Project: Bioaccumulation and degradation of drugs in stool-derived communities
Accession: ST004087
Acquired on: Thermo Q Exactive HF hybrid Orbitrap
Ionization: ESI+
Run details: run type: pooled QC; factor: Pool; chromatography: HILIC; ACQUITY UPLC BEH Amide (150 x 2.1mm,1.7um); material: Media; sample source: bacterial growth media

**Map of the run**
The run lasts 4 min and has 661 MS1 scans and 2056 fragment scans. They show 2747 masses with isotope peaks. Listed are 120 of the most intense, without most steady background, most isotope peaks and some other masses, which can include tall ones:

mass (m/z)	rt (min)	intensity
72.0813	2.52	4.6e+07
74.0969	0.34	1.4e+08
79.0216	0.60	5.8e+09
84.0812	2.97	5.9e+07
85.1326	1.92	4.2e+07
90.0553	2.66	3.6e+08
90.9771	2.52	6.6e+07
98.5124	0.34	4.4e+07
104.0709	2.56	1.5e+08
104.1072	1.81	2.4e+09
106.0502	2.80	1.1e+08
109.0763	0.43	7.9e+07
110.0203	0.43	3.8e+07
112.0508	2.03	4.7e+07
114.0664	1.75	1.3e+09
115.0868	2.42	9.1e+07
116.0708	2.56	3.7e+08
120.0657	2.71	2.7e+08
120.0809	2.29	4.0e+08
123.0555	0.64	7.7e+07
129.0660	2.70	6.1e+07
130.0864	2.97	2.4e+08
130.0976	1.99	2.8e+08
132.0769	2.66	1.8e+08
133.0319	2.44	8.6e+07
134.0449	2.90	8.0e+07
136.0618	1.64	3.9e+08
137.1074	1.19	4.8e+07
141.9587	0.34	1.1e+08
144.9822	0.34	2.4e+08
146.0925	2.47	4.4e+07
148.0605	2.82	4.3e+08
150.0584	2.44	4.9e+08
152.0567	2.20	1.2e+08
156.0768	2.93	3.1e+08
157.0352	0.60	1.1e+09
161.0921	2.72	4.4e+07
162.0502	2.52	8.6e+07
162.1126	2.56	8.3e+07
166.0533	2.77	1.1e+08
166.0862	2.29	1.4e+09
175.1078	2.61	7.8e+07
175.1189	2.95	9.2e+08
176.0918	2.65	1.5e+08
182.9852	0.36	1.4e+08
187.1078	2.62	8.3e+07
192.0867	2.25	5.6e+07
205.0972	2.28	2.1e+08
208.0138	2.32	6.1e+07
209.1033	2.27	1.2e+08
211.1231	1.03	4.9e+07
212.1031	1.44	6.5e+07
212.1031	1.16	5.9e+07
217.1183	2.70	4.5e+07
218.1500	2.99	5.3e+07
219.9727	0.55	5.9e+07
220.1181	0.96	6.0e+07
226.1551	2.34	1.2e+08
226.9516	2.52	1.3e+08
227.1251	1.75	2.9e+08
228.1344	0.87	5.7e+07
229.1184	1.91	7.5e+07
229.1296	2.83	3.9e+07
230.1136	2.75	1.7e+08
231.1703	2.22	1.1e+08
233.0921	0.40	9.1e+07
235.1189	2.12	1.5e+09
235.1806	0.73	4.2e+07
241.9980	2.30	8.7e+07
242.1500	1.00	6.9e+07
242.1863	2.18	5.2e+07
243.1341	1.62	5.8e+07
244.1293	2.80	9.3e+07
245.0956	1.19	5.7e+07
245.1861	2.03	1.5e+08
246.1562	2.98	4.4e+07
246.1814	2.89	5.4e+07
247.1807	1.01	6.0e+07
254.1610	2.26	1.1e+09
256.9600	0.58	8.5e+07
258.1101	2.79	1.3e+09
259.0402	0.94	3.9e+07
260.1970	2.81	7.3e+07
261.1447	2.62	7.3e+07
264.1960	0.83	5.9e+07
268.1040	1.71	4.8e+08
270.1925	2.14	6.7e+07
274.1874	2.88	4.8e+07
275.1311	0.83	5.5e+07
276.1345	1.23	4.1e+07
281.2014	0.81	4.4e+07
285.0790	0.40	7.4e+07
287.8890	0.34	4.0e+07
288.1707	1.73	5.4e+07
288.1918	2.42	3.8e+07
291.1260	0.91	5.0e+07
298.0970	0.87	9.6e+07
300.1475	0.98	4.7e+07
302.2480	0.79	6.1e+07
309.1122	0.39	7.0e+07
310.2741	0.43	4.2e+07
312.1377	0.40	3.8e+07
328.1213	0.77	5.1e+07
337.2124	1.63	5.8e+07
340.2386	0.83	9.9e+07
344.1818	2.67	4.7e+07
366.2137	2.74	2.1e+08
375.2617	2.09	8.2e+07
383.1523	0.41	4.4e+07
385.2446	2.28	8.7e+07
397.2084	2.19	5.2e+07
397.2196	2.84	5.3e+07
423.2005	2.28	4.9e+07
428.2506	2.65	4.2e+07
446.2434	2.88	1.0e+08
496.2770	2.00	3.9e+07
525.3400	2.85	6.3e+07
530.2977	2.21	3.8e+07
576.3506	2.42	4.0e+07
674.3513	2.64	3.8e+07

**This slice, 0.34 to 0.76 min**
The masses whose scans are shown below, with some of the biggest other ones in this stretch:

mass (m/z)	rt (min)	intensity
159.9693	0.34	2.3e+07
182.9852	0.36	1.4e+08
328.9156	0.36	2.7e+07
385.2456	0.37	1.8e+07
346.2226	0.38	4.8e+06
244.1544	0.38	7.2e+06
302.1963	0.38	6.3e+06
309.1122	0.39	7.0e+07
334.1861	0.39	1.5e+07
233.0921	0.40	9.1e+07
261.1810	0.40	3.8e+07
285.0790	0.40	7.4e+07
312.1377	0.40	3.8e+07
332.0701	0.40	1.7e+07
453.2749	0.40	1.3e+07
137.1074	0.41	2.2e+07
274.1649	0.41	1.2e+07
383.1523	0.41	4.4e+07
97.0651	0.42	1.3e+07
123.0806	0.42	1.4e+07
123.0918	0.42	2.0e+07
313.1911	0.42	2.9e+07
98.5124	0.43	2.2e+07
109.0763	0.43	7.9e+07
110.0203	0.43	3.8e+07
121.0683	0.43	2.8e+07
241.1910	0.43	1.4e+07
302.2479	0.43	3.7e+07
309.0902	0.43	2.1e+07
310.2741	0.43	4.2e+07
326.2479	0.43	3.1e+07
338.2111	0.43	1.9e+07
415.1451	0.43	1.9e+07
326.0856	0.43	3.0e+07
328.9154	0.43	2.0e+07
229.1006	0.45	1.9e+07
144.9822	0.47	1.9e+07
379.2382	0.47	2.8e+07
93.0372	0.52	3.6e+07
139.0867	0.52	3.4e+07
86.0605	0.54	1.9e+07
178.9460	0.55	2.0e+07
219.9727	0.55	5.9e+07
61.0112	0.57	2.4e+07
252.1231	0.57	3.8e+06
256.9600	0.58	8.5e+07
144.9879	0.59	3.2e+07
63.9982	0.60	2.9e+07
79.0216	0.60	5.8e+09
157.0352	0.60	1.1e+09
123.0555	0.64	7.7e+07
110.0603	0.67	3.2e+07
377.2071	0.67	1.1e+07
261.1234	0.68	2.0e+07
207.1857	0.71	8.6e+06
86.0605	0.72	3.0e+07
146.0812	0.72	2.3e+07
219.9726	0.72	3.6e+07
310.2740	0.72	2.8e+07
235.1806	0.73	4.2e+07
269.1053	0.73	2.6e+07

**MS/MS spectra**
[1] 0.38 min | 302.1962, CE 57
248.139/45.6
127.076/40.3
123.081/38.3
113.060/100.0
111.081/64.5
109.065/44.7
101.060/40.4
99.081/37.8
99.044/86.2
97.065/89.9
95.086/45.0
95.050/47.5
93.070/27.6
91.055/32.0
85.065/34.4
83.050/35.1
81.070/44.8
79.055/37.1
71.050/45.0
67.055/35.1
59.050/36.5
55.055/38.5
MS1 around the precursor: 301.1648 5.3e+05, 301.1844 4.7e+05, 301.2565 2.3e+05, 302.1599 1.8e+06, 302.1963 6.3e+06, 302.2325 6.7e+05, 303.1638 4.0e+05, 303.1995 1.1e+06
Ion formula probably C15H28NO5+. (p = 0.77).
Peaks:
- 55.055: C4H7+
- 59.050: C3H7O+
- 67.055: C5H7+
- 71.050: C4H7O+
- 79.055: C6H7+
- 81.070: C6H9+
- 83.050: C5H7O+
- 85.065: C5H9O+
- 91.055: C7H7+
- 93.070: C7H9+
- 95.050: C6H7O+
- 95.086: C7H11+
- 97.065: C6H9O+
- 99.044: C5H7O2+
- 99.081: C6H11O+
- 101.060: C5H9O2+
- 109.065: C7H9O+
- 111.081: C7H11O+
- 113.060: C6H9O2+
- 123.081: C8H11O+
- 127.076: C7H11O2+

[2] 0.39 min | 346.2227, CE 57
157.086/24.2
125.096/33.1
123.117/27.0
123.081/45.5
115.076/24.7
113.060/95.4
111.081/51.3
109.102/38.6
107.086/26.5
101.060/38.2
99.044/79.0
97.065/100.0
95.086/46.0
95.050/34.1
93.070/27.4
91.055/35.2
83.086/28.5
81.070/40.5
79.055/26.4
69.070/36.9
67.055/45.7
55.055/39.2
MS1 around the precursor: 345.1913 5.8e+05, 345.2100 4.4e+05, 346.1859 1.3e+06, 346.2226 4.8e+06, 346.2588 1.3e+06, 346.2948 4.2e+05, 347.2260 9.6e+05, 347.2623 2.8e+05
The ion is C17H32NO6+. (p = 0.95).
Peaks:
- 55.055: C4H7+
- 67.055: C5H7+
- 69.070: C5H9+
- 79.055: C6H7+
- 81.070: C6H9+
- 83.086: C6H11+
- 91.055: C7H7+
- 93.070: C7H9+
- 95.050: C6H7O+
- 95.086: C7H11+
- 97.065: C6H9O+
- 99.044: C5H7O2+
- 101.060: C5H9O2+
- 107.086: C8H11+
- 109.102: C8H13+
- 111.081: C7H11O+
- 113.060: C6H9O2+
- 115.076: C6H11O2+
- 123.081: C8H11O+
- 123.117: C9H15+
- 125.096: C8H13O+
- 157.086: C8H13O3+

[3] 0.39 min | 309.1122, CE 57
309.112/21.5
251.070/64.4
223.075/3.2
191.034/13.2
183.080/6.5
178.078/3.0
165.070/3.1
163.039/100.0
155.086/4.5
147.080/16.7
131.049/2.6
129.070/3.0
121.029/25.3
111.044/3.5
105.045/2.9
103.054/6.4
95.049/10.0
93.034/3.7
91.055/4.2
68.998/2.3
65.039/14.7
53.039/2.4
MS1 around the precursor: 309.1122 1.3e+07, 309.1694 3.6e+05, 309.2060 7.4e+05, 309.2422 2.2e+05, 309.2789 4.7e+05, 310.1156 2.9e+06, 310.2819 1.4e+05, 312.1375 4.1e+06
C19H17O4+; most likely C19H16O4 as [M+H]+. No structure assigned. (p = 0.95).
Peaks:
- 65.039: C5H5+
- 91.055: C7H7+
- 95.049: C6H7O+
- 103.054: C8H7+
- 121.029: C7H5O2+
- 147.080: C10H11O+
- 155.086: C12H11+
- 163.039: C9H7O3+
- 183.080: C13H11O+
- 191.034: C10H7O4+
- 251.070: C16H11O3+ loss of C3H6O
- 309.112: C19H17O4+ (precursor)

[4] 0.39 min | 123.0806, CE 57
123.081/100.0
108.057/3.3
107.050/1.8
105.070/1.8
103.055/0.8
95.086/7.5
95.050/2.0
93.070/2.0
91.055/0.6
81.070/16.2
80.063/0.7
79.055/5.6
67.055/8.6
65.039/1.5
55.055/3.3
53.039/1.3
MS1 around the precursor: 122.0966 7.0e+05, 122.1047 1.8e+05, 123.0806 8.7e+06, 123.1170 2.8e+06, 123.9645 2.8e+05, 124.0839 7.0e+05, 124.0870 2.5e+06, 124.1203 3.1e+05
The ion is C8H11O+. (p = 1.00). Likely class: Phenols. May be an in-source fragment.
Peaks:
- 53.039: C4H5+ loss of C4H6O
- 55.055: C4H7+ loss of C4H4O
- 65.039: C5H5+ loss of C3H6O
- 67.055: C5H7+ loss of C3H4O
- 79.055: C6H7+ loss of C2H4O
- 81.070: C6H9+ loss of C2H2O
- 93.070: C7H9+ loss of CH2O
- 95.050: C6H7O+ loss of C2H4
- 95.086: C7H11+ loss of CO
- 105.070: C8H9+ loss of H2O
- 107.050: C7H7O+ loss of CH4
- 108.057: C7H8O+•
- 123.081: C8H11O+ (precursor)

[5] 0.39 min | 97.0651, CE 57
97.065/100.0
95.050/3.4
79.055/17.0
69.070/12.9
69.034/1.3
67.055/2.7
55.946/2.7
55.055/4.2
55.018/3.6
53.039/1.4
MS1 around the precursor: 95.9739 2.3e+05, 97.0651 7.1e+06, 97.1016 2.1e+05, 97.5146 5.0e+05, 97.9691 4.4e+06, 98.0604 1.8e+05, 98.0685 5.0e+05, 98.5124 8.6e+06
The ion is C6H9O+. (p = 1.00). Likely class: Organooxygen compounds. May be an in-source fragment.
Peaks:
- 53.039: C4H5+ loss of C2H4O
- 55.018: C3H3O+ loss of C3H6
- 55.055: C4H7+ loss of C2H2O
- 67.055: C5H7+ loss of CH2O
- 69.034: C4H5O+ loss of C2H4
- 69.070: C5H9+ loss of CO
- 79.055: C6H7+ loss of H2O
- 97.065: C6H9O+ (precursor)

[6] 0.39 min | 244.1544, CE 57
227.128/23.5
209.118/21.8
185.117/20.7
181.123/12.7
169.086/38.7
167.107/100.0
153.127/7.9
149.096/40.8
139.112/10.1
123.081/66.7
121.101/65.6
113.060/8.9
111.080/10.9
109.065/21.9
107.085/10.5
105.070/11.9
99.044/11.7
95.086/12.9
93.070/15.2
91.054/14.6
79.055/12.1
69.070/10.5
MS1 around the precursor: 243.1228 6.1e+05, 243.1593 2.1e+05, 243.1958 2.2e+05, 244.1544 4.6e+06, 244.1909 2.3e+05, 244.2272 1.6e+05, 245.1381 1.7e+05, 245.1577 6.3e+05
The ion is C12H22NO4+. (p = 1.00).
Peaks:
- 69.070: C5H9+
- 79.055: C6H7+
- 91.054: C7H7+
- 93.070: C7H9+
- 95.086: C7H11+
- 99.044: C5H7O2+
- 105.070: C8H9+
- 107.085: C8H11+
- 109.065: C7H9O+
- 111.080: C7H11O+
- 113.060: C6H9O2+
- 121.101: C9H13+
- 123.081: C8H11O+
- 139.112: C9H15O+
- 149.096: C10H13O+
- 153.127: C10H17O+ loss of C2H5NO3
- 167.107: C10H15O2+ loss of C2H7NO2
- 169.086: C9H13O3+ loss of C3H9NO
- 181.123: C11H17O2+ loss of CH5NO2
- 185.117: C10H17O3+ loss of C2H5NO
- 209.118: C12H17O3+ loss of H2O + NH3
- 227.128: C12H19O4+ loss of NH3

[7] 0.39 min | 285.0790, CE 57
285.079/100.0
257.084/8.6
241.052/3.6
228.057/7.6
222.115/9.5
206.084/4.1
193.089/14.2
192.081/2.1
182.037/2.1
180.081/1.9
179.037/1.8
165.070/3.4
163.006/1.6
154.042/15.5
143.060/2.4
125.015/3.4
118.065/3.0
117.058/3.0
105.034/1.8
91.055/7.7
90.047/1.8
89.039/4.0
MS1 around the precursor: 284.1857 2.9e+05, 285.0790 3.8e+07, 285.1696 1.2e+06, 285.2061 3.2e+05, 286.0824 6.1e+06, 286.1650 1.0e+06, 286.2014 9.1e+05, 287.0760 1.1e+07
C16H14ClN2O+; most likely C16H13ClN2O as [M+H]+. No structure assigned. (p = 1.00). Likely class: Benzodiazepines.
Chance of each structure for C16H13ClN2O [M+H]+:
- 9% O=CN1CCN=C(c2ccccc2)c2cc(Cl)ccc21
- 4% CN1N=C(c2ccccc2)c2cc(Cl)ccc2CC1=O
- 3% 7-chloro-1-methyl-5-phenyl-2H-1,4-benzodiazepin-3-one, CN1CC(=O)N=C(c2ccccc2)c2cc(Cl)ccc21
- 84% none of these
Peaks:
- 89.039: C7H5+
- 90.047: C7H6+•
- 91.055: C7H7+
- 105.034: C7H5O+
- 117.058: C8H7N+•
- 118.065: C8H8N+
- 125.015: C7H6Cl+
- 143.060: C9H7N2+
- 154.042: C8H9ClN+
- 163.006: C8H4ClN2+
- 165.070: C13H9+
- 179.037: C9H8ClN2+
- 180.081: C13H10N+
- 182.037: C9H9ClNO+
- 192.081: C14H10N+ loss of C2H4ClNO
- 193.089: C14H11N+•
- 206.084: C14H10N2+•
- 222.115: C15H14N2+•
- 228.057: C14H11ClN+ loss of C2H3NO
- 241.052: C14H10ClN2+ loss of C2H4O
- 257.084: C15H14ClN2+ loss of CO
- 285.079: C16H14ClN2O+ (precursor)

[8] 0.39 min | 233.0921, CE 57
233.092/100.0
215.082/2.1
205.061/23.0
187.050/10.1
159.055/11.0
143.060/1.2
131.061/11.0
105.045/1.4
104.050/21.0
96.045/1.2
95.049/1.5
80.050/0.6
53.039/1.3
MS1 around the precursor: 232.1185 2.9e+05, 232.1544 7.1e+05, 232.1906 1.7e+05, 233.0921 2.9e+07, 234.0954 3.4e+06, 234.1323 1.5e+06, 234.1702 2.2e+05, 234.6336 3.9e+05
C12H12N2O3, seen as [M+H]+. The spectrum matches nalidixic acid, CCn1cc(C(=O)O)c(=O)c2ccc(C)nc21 (MSI level 2). Class: Organoheterocyclic compounds > Diazanaphthalenes.
Peaks:
- 53.039: C4H5+
- 95.049: C6H7O+
- 104.050: C7H6N+
- 105.045: C6H5N2+
- 131.061: C8H7N2+
- 143.060: C9H7N2+ loss of C3H6O3
- 159.055: C9H7N2O+ loss of C3H6O2
- 187.050: C10H7N2O2+ loss of C2H6O
- 205.061: C10H9N2O3+ loss of C2H4
- 215.082: C12H11N2O2+ loss of H2O
- 233.092: C12H13N2O3+ (precursor)

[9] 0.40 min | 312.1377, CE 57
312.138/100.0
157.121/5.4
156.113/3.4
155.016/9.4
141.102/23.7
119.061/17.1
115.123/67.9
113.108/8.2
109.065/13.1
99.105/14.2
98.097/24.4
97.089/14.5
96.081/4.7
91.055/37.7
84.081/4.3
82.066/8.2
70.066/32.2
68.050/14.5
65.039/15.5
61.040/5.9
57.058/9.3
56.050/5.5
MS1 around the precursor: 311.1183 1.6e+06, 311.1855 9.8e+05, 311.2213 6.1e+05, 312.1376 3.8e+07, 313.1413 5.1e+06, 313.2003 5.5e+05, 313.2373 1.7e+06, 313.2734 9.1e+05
Putatively tolazamide (C14H21N3O3S, [M+H]+): Cc1ccc(S(=O)(=O)NC(=O)NN2CCCCCC2)cc1 Regioisomers cannot be ruled out by MS2. Class: Benzenoids / Benzene and substituted derivatives.
Peaks:
- 56.050: C3H6N+
- 65.039: C5H5+
- 68.050: C4H6N+
- 70.066: C4H8N+
- 82.066: C5H8N+
- 84.081: C5H10N+
- 91.055: C7H7+ (*c1ccc(C)cc1)
- 96.081: C6H10N+
- 98.097: C6H12N+ (*N1CCCCCC1)
- 109.065: C7H9O+
- 113.108: C6H13N2+ (*NN1CCCCCC1)
- 115.123: C6H15N2+ (*NN1CCCCCC1)
- 119.061: C7H7N2+
- 141.102: C7H13N2O+ (*C(=O)NN1CCCCCC1)
- 155.016: C7H7O2S+ (*S(=O)(=O)c1ccc(C)cc1)
- 156.113: C7H14N3O+ (*NC(=O)NN1CCCCCC1)
- 312.138: C14H22N3O3S+ (precursor)

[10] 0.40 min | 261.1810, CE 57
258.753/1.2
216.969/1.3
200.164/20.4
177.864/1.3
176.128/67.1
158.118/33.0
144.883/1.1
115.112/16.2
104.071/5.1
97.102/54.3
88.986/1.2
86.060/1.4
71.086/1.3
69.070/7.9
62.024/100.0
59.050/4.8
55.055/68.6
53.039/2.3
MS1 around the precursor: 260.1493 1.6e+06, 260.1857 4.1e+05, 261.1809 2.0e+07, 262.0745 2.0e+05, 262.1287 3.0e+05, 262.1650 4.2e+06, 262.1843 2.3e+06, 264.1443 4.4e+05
Carisoprodol, C12H24N2O4, [M+H]+, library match (level 2). SMILES CCCC(C)(COC(N)=O)COC(=O)NC(C)C. Compound class: Organic acids and derivatives / Carboxylic acids and derivatives.
Peaks:
- 55.055: C4H7+
- 59.050: C3H7O+
- 62.024: CH4NO2+
- 69.070: C5H9+
- 71.086: C5H11+
- 97.102: C7H13+
- 104.071: C4H10NO2+ (*OC(=O)NC(C)C)
- 115.112: C7H15O+
- 158.118: C8H16NO2+ (*CC(C)(CCC)COC(N)=O)
- 176.128: C8H18NO3+ (*OCC(C)(CCC)COC(N)=O)
- 200.164: C11H22NO2+ (*CC(C)(CCC)COC(=O)NC(C)C)

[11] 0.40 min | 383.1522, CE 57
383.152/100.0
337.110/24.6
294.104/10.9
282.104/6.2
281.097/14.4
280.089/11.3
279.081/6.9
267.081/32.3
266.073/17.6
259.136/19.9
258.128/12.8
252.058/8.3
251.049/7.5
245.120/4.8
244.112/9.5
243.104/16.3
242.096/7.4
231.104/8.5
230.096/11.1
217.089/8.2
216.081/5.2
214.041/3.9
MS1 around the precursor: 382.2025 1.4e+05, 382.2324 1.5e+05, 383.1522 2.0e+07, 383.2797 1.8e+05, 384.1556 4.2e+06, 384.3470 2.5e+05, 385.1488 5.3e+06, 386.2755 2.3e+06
C22H24ClN2O2+; most likely C22H23ClN2O2 as [M+H]+. No structure assigned. (p = 1.00). Likely class: Benzazepines.
Peaks:
- 216.081: C16H10N+
- 217.089: C16H11N+•
- 230.096: C17H12N+
- 231.104: C17H13N+•
- 243.104: C18H13N+•
- 244.112: C18H14N+
- 245.120: C18H15N+•
- 251.049: C16H10ClN+•
- 252.058: C16H11ClN+
- 258.128: C19H16N+
- 259.136: C19H17N+•
- 266.073: C17H13ClN+
- 267.081: C17H14ClN+•
- 279.081: C18H14ClN+•
- 280.089: C18H15ClN+
- 281.097: C18H16ClN+•
- 282.104: C18H17ClN+
- 294.104: C19H17ClN+ loss of C3H7NO2
- 337.110: C20H18ClN2O+ loss of C2H6O
- 383.152: C22H24ClN2O2+ (precursor)

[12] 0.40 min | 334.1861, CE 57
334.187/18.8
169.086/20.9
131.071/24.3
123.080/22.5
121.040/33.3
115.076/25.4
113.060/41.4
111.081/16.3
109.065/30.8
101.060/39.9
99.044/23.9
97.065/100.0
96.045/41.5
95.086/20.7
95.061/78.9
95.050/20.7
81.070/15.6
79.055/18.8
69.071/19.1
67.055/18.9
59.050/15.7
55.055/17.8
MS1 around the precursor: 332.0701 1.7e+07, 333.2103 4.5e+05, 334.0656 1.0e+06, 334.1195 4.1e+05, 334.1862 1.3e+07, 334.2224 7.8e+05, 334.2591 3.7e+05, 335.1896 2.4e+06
The ion is C15H28NO7+. (p = 0.98).
Peaks:
- 55.055: C4H7+
- 59.050: C3H7O+
- 67.055: C5H7+
- 69.071: C5H9+
- 79.055: C6H7+
- 81.070: C6H9+
- 95.050: C6H7O+
- 95.086: C7H11+
- 97.065: C6H9O+
- 99.044: C5H7O2+
- 101.060: C5H9O2+
- 109.065: C7H9O+
- 111.081: C7H11O+
- 113.060: C6H9O2+
- 115.076: C6H11O2+
- 123.080: C8H11O+
- 131.071: C6H11O3+
- 169.086: C9H13O3+
- 334.187: C15H28NO7+ (precursor)

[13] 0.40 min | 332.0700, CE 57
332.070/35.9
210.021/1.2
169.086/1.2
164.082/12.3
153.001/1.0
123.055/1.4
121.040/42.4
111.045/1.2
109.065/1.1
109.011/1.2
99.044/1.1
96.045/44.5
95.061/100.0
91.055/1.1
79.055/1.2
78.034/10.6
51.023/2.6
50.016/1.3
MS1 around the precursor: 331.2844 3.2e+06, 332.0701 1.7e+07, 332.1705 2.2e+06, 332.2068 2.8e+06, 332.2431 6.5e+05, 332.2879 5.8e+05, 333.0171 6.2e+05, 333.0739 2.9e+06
Piroxicam, C15H13N3O4S, [M+H]+, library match (level 2). SMILES c12ccccc1S(=O)(=O)N(C)C(C(=O)Nc1ccccn1)=C2O The isomer CN1C(C(=O)Nc2ccccn2)C(=O)c2ccccc2S1(=O)=O fits about as well. Belongs to Benzothiazines.
Peaks:
- 51.023: C4H3+
- 78.034: C5H4N+
- 95.061: C5H7N2+
- 96.045: C5H6NO+
- 109.011: C6H5S+
- 121.040: C6H5N2O+
- 123.055: C6H7N2O+
- 153.001: C7H5O2S+
- 164.082: C8H10N3O+
- 332.070: C15H14N3O4S+ (precursor)

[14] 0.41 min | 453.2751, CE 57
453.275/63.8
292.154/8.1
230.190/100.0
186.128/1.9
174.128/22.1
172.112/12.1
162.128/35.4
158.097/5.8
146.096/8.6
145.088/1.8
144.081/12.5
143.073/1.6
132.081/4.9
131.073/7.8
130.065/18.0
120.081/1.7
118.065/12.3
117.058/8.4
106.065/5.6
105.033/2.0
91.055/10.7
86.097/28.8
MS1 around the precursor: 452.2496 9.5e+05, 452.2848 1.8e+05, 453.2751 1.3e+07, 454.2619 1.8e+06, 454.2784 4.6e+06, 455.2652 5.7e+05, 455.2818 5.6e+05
[M+H]+, C27H36N2O4, CCOc1cc(CC(=O)NC(CC(C)C)c2ccccc2N2CCCCC2)ccc1C(=O)O, Repaglinide [level 2]. Belongs to Organoheterocyclic compounds > Piperidines.
Peaks:
- 86.097: C5H12N+ (*N1CCCCC1)
- 91.055: C7H7+ benzyl/tropylium
- 106.065: C7H8N+
- 118.065: C8H8N+
- 120.081: C8H10N+
- 130.065: C9H8N+
- 132.081: C9H10N+
- 144.081: C10H10N+
- 146.096: C10H12N+
- 158.097: C11H12N+
- 162.128: C11H16N+ (*c1ccccc1N1CCCCC1)
- 172.112: C12H14N+
- 174.128: C12H16N+
- 186.128: C13H16N+
- 230.190: C16H24N+ (*C(CC(C)C)c1ccccc1N1CCCCC1)
- 292.154: C16H22NO4+ (*C(CC(C)C)NC(=O)Cc1ccc(C(=O)O)c(OCC)c1)
- 453.275: C27H37N2O4+ (precursor)

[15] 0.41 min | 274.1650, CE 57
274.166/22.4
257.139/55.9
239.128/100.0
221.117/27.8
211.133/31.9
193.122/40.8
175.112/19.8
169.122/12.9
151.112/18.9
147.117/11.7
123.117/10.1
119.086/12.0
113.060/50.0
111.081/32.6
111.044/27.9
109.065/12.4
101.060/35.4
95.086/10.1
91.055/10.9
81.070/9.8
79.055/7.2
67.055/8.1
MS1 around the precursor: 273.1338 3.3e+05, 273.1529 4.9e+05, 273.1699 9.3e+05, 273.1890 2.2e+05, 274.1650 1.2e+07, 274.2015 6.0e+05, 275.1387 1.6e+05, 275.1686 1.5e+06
The ion is C13H24NO5+. (p = 1.00).
Peaks:
- 67.055: C5H7+
- 79.055: C6H7+
- 81.070: C6H9+
- 91.055: C7H7+
- 95.086: C7H11+
- 101.060: C5H9O2+
- 109.065: C7H9O+
- 111.044: C6H7O2+
- 111.081: C7H11O+
- 113.060: C6H9O2+
- 119.086: C9H11+
- 123.117: C9H15+
- 147.117: C11H15+
- 151.112: C10H15O+
- 169.122: C10H17O2+
- 175.112: C12H15O+
- 193.122: C12H17O2+
- 211.133: C12H19O3+ loss of CH5NO2
- 221.117: C13H17O3+ loss of 2 H2O + NH3
- 239.128: C13H19O4+ loss of H2O + NH3
- 257.139: C13H21O5+ loss of NH3
- 274.166: C13H24NO5+ (precursor)

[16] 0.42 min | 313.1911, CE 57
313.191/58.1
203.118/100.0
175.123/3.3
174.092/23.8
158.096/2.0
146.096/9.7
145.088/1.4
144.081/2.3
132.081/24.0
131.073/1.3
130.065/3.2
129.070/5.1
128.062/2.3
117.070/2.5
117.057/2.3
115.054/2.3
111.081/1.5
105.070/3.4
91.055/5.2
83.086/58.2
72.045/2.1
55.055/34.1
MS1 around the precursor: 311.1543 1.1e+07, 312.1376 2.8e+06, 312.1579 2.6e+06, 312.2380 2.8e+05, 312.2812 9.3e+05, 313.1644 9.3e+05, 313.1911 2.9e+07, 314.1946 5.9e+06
C19H24N2O2, seen as [M+H]+. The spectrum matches praziquantel, O=C(C1CCCCC1)N1CC(=O)N2CCc3ccccc3C2C1 (MSI level 2). Class: Organoheterocyclic compounds > Tetrahydroisoquinolines.
Peaks:
- 55.055: C4H7+
- 72.045: C3H6NO+
- 83.086: C6H11+ (*C1CCCCC1)
- 111.081: C7H11O+ (*C(=O)C1CCCCC1)
- 117.070: C9H9+
- 129.070: C10H9+
- 132.081: C9H10N+
- 144.081: C10H10N+
- 146.096: C10H12N+
- 158.096: C11H12N+
- 174.092: C11H12NO+
- 175.123: C11H15N2+
- 203.118: C12H15N2O+ (*N1CC(=O)N2CCc3ccccc3C2C1)
- 313.191: C19H25N2O2+ (precursor)

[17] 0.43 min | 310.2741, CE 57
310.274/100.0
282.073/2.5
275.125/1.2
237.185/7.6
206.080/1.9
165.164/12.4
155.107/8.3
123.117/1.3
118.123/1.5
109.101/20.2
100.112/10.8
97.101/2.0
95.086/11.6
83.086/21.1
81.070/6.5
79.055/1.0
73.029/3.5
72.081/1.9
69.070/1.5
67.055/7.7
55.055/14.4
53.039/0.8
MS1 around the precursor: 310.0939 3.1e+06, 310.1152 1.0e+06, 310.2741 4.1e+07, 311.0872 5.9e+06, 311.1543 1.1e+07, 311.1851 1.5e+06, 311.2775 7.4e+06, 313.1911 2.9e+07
C19H35NO2, seen as [M+H]+. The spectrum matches dicyclomine, CCN(CC)CCOC(=O)C1(C2CCCCC2)CCCCC1 (MSI level 2). Stereochemistry is not determined. Class: Organic acids and derivatives > Carboxylic acids and derivatives.
Peaks:
- 55.055: C4H7+
- 67.055: C5H7+
- 69.070: C5H9+
- 72.081: C4H10N+ (*N(CC)CC)
- 73.029: C3H5O2+
- 79.055: C6H7+
- 81.070: C6H9+
- 83.086: C6H11+ (*C1CCCCC1)
- 95.086: C7H11+
- 97.101: C7H13+
- 100.112: C6H14N+ (*CCN(CC)CC)
- 109.101: C8H13+
- 118.123: C6H16NO+ (*OCCN(CC)CC)
- 123.117: C9H15+
- 155.107: C9H15O2+
- 165.164: C12H21+ (*C1(C2CCCCC2)CCCCC1)
- 237.185: C15H25O2+ (*CCOC(=O)C1(C2CCCCC2)CCCCC1)
- 310.274: C19H36NO2+ (precursor)

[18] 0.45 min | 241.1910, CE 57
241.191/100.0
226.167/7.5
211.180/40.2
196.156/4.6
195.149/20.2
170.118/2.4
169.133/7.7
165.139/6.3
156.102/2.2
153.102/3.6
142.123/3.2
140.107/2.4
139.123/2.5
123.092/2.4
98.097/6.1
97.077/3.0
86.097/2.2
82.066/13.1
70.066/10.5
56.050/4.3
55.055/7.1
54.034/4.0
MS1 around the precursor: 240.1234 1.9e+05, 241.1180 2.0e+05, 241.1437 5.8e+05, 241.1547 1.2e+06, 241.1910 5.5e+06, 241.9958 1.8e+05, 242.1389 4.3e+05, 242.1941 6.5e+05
C13H25N2O2+; most likely C13H24N2O2 as [M+H]+. No structure assigned. (p = 0.78).
Peaks:
- 54.034: C3H4N+
- 55.055: C4H7+
- 56.050: C3H6N+
- 70.066: C4H8N+
- 82.066: C5H8N+
- 86.097: C5H12N+
- 97.077: C5H9N2+
- 98.097: C6H12N+
- 123.092: C7H11N2+
- 139.123: C8H15N2+
- 140.107: C8H14NO+
- 142.123: C8H16NO+ loss of C5H9NO
- 153.102: C8H13N2O+ loss of C5H12O
- 156.102: C8H14NO2+ loss of C5H11N
- 165.139: C10H17N2+ loss of C3H8O2
- 169.133: C9H17N2O+ loss of C4H8O
- 170.118: C9H16NO2+ loss of C4H9N
- 195.149: C11H19N2O+ loss of C2H6O
- 211.180: C12H23N2O+ loss of CH2O
- 241.191: C13H25N2O2+ (precursor)

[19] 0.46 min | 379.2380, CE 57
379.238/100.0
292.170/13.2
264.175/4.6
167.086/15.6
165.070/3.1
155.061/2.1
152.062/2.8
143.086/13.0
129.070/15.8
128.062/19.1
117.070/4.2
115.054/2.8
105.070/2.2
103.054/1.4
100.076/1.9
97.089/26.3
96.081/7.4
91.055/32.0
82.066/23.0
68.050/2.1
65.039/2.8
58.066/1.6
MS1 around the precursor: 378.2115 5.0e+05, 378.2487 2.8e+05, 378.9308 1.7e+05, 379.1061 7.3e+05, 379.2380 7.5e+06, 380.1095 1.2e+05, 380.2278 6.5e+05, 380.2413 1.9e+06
C24H30N2O2, seen as [M+H]+. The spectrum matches doxapram, C(CC1CN(CC)C(=O)C1(c1ccccc1)c1ccccc1)N1CCOCC1 (MSI level 2). A positional isomer or stereoisomer could give the same spectrum. Compound class: Benzenoids > Benzene and substituted derivatives.
Peaks:
- 58.066: C3H8N+
- 65.039: C5H5+
- 68.050: C4H6N+
- 82.066: C5H8N+
- 91.055: C7H7+
- 96.081: C6H10N+
- 100.076: C5H10NO+
- 103.054: C8H7+
- 105.070: C8H9+
- 115.054: C9H7+
- 117.070: C9H9+
- 128.062: C10H8+•
- 129.070: C10H9+
- 143.086: C11H11+
- 155.061: C10H7N2+
- 165.070: C13H9+
- 167.086: C13H11+
- 264.175: C19H22N+
- 292.170: C20H22NO+ loss of C4H9NO
- 379.238: C24H31N2O2+ (precursor)

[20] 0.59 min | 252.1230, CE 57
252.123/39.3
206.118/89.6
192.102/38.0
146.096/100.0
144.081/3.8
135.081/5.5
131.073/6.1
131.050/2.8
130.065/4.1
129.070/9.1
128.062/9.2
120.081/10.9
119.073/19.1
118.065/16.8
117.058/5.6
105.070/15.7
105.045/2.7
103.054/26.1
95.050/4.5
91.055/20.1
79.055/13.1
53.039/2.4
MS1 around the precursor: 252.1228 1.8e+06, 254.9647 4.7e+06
C13H18NO4+; most likely C13H17NO4 as [M+H]+. No structure assigned. (p = 0.96). Likely class: Carboxylic acids and derivatives.
Chance of each structure for C13H17NO4 [M+H]+:
- 10% COC(=O)C(C)NC(Cc1ccccc1)C(=O)O (in silico)
- 8% 1-methyl hydrogen 3-phenyl-2(s),2'(s)-iminodipropionate, COC(=O)C(Cc1ccccc1)NC(C)C(=O)O
- 4% CC(CC(=O)O)NC(Cc1ccccc1)C(=O)O (in silico)
- 78% none of these
Peaks:
- 79.055: C6H7+
- 91.055: C7H7+
- 95.050: C6H7O+
- 103.054: C8H7+
- 105.070: C8H9+
- 118.065: C8H8N+
- 119.073: C8H9N+•
- 120.081: C8H10N+
- 129.070: C10H9+
- 130.065: C9H8N+
- 135.081: C9H11O+
- 146.096: C10H12N+
- 192.102: C11H14NO2+ loss of C2H4O2
- 206.118: C12H16NO2+ loss of CH2O2
- 252.123: C13H18NO4+ (precursor)

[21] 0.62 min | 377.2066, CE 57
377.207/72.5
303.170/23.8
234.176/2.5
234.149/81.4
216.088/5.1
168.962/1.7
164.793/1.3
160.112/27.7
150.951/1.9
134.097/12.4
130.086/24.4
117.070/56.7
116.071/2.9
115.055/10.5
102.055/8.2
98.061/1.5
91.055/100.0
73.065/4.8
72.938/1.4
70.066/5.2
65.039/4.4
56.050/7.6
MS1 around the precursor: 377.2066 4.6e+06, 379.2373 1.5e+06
Level 2: Enalapril | C20H28N2O5 | [M+H]+ | CCOC(=O)C(CCc1ccccc1)NC(C)C(=O)N1CCCC1C(=O)O. Class: Carboxylic acids and derivatives.
Peaks:
- 56.050: C3H6N+
- 65.039: C5H5+
- 70.066: C4H8N+ pyrrolinium (proline/pyrrolidine immonium)
- 73.065: C4H9O+
- 91.055: C7H7+ benzyl/tropylium
- 98.061: C5H8NO+
- 102.055: C4H8NO2+
- 115.055: C9H7+
- 116.071: C5H10NO2+ (*N1CCCC1C(=O)O)
- 117.070: C9H9+
- 130.086: C6H12NO2+
- 134.097: C9H12N+
- 160.112: C11H14N+
- 234.149: C14H20NO2+ (*C(C)NC(CCc1ccccc1)C(=O)OCC)
- 377.207: C20H29N2O5+ (precursor)

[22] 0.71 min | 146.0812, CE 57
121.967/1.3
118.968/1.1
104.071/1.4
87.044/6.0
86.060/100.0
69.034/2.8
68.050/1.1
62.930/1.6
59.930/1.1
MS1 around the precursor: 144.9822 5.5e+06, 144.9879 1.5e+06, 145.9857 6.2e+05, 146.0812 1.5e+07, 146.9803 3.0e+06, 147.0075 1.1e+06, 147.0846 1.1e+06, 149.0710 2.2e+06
The ion is C6H12NO3+. (p = 1.00).
Peaks:
- 86.060: C4H8NO+ loss of C2H4O2
- 87.044: C4H7O2+ loss of C2H5NO

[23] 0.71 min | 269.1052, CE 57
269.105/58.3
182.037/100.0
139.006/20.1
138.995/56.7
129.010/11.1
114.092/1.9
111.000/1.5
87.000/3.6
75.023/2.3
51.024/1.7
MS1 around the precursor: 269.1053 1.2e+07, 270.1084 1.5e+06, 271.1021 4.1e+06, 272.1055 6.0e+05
C13H17ClN2O2, seen as [M+H]+; assigned to Moclobemide, O=C(NCCN1CCOCC1)c1ccc(Cl)cc1. (p = 0.98). Likely class: Benzene and substituted derivatives.
Chance of each structure for C13H17ClN2O2 [M+H]+:
- 98% Moclobemide, O=C(NCCN1CCOCC1)c1ccc(Cl)cc1
- 2% none of these
Peaks:
- 129.010: C6H6ClO+
- 138.995: C7H4ClO+ (*C(=O)c1ccc(Cl)cc1)
- 139.006: C6H4ClN2+
- 182.037: C9H9ClNO+ (*CCNC(=O)c1ccc(Cl)cc1)
- 269.105: C13H18ClN2O2+ (precursor)

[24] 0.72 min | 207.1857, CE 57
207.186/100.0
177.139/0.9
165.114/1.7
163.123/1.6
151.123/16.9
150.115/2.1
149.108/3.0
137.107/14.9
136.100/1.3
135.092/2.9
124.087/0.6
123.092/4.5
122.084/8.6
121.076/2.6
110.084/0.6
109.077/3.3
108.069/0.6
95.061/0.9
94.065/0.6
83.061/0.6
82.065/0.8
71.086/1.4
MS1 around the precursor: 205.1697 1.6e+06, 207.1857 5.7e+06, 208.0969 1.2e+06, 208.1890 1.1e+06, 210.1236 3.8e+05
The ion is C13H23N2+. (p = 0.93).
Peaks:
- 71.086: C5H11+
- 82.065: C5H8N+
- 95.061: C5H7N2+
- 109.077: C6H9N2+ loss of C7H14
- 121.076: C7H9N2+ loss of C6H14
- 122.084: C7H10N2+•
- 123.092: C7H11N2+ loss of C6H12
- 135.092: C8H11N2+ loss of C5H12
- 137.107: C8H13N2+ loss of C5H10
- 149.108: C9H13N2+ loss of C4H10
- 150.115: C9H14N2+•
- 151.123: C9H15N2+ loss of C4H8
- 163.123: C10H15N2+ loss of C3H8
- 177.139: C11H17N2+ loss of C2H6
- 207.186: C13H23N2+ (precursor)

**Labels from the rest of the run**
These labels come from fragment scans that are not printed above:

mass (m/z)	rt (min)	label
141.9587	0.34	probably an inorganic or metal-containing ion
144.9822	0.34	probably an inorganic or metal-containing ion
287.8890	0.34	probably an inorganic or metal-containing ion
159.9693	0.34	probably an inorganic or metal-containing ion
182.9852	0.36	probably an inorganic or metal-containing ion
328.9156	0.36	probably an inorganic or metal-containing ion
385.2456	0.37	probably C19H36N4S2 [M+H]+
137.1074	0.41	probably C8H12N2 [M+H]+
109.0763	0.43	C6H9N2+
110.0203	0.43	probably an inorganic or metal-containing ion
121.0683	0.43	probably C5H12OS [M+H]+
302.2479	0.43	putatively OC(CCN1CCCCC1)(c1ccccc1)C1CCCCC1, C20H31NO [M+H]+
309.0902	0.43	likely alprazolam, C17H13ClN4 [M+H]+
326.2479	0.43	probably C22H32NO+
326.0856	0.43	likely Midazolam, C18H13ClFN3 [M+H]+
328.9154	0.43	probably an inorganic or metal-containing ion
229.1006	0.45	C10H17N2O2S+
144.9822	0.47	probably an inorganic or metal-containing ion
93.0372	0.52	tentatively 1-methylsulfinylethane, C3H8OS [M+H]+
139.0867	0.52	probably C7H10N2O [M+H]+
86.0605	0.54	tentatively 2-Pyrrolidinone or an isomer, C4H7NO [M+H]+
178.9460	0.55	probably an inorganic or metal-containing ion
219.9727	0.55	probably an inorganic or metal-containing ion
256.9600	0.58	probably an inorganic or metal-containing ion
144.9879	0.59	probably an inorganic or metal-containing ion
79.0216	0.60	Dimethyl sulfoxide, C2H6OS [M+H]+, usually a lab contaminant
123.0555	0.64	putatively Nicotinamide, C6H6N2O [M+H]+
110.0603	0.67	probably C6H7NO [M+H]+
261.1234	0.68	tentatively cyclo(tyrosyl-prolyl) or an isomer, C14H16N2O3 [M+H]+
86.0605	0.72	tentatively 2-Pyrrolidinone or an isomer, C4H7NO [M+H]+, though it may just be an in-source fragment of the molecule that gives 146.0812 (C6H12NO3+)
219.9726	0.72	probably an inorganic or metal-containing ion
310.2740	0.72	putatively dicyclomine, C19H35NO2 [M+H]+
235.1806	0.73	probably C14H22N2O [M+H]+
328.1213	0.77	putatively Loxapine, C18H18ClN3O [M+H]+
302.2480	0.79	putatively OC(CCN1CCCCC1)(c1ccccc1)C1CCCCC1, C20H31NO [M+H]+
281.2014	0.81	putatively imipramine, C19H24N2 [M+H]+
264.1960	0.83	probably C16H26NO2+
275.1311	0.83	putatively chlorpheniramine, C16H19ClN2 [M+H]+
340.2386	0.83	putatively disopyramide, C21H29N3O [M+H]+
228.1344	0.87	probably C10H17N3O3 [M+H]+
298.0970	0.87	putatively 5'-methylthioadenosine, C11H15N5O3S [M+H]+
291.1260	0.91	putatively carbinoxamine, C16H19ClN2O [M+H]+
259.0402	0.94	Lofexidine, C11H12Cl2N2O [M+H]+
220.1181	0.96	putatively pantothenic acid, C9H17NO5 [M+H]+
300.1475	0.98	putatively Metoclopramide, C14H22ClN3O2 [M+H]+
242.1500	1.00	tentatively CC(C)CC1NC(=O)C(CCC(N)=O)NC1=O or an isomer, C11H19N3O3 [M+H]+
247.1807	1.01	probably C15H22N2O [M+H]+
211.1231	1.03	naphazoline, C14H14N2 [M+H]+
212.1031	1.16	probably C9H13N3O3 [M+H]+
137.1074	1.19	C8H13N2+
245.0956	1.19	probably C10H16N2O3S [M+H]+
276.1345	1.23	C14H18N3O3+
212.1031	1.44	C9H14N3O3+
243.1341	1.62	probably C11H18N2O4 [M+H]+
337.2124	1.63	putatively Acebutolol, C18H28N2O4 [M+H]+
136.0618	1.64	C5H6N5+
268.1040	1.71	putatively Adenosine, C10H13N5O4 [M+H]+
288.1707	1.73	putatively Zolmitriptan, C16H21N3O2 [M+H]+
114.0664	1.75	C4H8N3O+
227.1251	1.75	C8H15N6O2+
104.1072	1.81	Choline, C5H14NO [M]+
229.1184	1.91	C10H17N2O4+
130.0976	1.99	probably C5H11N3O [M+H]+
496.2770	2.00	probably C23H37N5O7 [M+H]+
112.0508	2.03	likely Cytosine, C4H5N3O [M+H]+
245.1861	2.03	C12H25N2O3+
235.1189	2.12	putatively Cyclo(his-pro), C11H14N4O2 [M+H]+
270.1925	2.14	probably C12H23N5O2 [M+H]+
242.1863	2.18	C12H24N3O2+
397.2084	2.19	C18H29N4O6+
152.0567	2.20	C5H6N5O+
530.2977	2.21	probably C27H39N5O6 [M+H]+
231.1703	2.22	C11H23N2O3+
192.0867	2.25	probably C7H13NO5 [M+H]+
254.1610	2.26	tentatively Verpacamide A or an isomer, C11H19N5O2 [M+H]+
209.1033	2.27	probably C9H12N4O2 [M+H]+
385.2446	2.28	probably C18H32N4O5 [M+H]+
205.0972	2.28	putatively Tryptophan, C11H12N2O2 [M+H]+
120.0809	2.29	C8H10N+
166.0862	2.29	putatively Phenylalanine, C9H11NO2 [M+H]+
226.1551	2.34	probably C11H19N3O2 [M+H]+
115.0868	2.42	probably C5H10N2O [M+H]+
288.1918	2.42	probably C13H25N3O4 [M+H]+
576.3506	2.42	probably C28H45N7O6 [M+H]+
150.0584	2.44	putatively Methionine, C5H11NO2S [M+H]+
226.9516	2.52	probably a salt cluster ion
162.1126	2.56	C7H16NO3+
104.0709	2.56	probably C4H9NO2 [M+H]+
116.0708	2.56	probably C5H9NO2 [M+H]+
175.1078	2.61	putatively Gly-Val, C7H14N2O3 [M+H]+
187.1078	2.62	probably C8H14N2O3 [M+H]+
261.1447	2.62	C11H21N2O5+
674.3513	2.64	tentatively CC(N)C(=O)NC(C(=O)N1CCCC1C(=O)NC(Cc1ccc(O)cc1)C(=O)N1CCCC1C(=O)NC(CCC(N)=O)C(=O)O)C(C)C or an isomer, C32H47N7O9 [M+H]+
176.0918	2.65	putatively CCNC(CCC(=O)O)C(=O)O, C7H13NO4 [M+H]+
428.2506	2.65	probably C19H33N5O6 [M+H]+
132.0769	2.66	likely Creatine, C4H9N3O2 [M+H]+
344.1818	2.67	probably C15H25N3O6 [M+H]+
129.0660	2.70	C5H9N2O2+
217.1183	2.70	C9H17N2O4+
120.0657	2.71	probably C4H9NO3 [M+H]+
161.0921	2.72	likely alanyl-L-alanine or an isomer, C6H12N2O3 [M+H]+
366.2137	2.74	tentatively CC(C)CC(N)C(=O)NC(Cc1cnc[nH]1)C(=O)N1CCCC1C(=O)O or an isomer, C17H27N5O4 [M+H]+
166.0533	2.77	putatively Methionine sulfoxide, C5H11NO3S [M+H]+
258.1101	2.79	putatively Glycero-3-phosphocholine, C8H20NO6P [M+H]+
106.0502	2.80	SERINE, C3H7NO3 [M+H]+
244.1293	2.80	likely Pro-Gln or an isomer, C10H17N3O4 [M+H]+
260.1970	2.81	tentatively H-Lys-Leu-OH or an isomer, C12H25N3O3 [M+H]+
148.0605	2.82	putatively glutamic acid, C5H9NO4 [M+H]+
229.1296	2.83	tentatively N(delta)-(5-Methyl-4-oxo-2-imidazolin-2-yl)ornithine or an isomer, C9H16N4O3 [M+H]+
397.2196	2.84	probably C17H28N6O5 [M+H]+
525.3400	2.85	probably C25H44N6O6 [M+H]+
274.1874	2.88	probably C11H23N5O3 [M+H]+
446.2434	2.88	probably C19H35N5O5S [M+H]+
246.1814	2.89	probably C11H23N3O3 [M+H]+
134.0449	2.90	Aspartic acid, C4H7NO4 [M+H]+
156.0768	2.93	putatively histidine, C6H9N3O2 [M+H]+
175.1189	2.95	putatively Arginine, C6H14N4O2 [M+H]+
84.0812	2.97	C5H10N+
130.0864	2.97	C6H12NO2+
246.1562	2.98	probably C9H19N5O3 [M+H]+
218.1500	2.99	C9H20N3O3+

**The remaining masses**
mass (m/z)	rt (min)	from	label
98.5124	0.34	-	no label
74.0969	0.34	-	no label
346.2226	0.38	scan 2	C17H32NO6+
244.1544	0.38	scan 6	C12H22NO4+, in a PEG-type series, so probably a contaminant
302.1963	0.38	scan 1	tentatively C15H28NO5+
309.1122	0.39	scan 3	probably C19H16O4 [M+H]+
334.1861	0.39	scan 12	C15H28NO7+
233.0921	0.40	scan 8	putatively nalidixic acid, C12H12N2O3 [M+H]+
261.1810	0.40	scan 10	putatively Carisoprodol, C12H24N2O4 [M+H]+
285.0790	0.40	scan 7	probably C16H13ClN2O [M+H]+
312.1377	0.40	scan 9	putatively tolazamide, C14H21N3O3S [M+H]+
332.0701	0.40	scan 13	putatively Piroxicam or an isomer, C15H13N3O4S [M+H]+
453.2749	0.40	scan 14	putatively Repaglinide, C27H36N2O4 [M+H]+
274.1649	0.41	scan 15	C13H24NO5+
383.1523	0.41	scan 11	probably C22H23ClN2O2 [M+H]+
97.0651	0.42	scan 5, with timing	C6H9O+, probably an in-source fragment of the molecule that gives 334.1861 (C15H28NO7+)
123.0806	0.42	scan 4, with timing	C8H11O+, probably an in-source fragment of the molecule that gives 334.1861 (C15H28NO7+)
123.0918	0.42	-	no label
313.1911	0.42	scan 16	putatively praziquantel, C19H24N2O2 [M+H]+
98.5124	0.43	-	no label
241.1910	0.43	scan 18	probably C13H24N2O2 [M+H]+
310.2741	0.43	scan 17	putatively dicyclomine, C19H35NO2 [M+H]+
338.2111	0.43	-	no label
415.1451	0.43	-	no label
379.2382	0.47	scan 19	putatively doxapram, C24H30N2O2 [M+H]+
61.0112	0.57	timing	probably [M+H-H2O]+ of the molecule that gives 79.0216 (Dimethyl sulfoxide), usually a lab contaminant
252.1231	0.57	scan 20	probably C13H17NO4 [M+H]+
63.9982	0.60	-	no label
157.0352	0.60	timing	probably [2M+H]+ of the molecule that gives 79.0216 (Dimethyl sulfoxide), usually a lab contaminant
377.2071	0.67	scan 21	putatively Enalapril, C20H28N2O5 [M+H]+
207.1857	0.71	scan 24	C13H23N2+
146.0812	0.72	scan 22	C6H12NO3+
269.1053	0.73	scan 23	Moclobemide, C13H17ClN2O2 [M+H]+
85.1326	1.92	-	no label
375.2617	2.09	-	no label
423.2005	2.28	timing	probably [M+K]+ of the molecule that gives 385.2446 (C18H32N4O5)
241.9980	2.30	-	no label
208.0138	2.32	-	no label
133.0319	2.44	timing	probably [M+H-NH3]+ of the molecule that gives 150.0584 (putatively Methionine)
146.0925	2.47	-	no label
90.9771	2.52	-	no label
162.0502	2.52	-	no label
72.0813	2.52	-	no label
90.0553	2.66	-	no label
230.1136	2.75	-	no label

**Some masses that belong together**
- At 0.60 min, 3 masses probably come from one molecule, Dimethyl sulfoxide (C2H6OS), usually a lab contaminant: 79.0216 [M+H]+, 61.0112 [M+H-H2O]+ and 157.0352 [2M+H]+.
- At 2.28 min, 2 masses probably come from one molecule, C18H32N4O5: 385.2446 [M+H]+ and 423.2005 [M+K]+.
- At 2.44 min, 2 masses probably come from one molecule, putatively Methionine (C5H11NO2S): 150.0584 [M+H]+ and 133.0319 [M+H-NH3]+.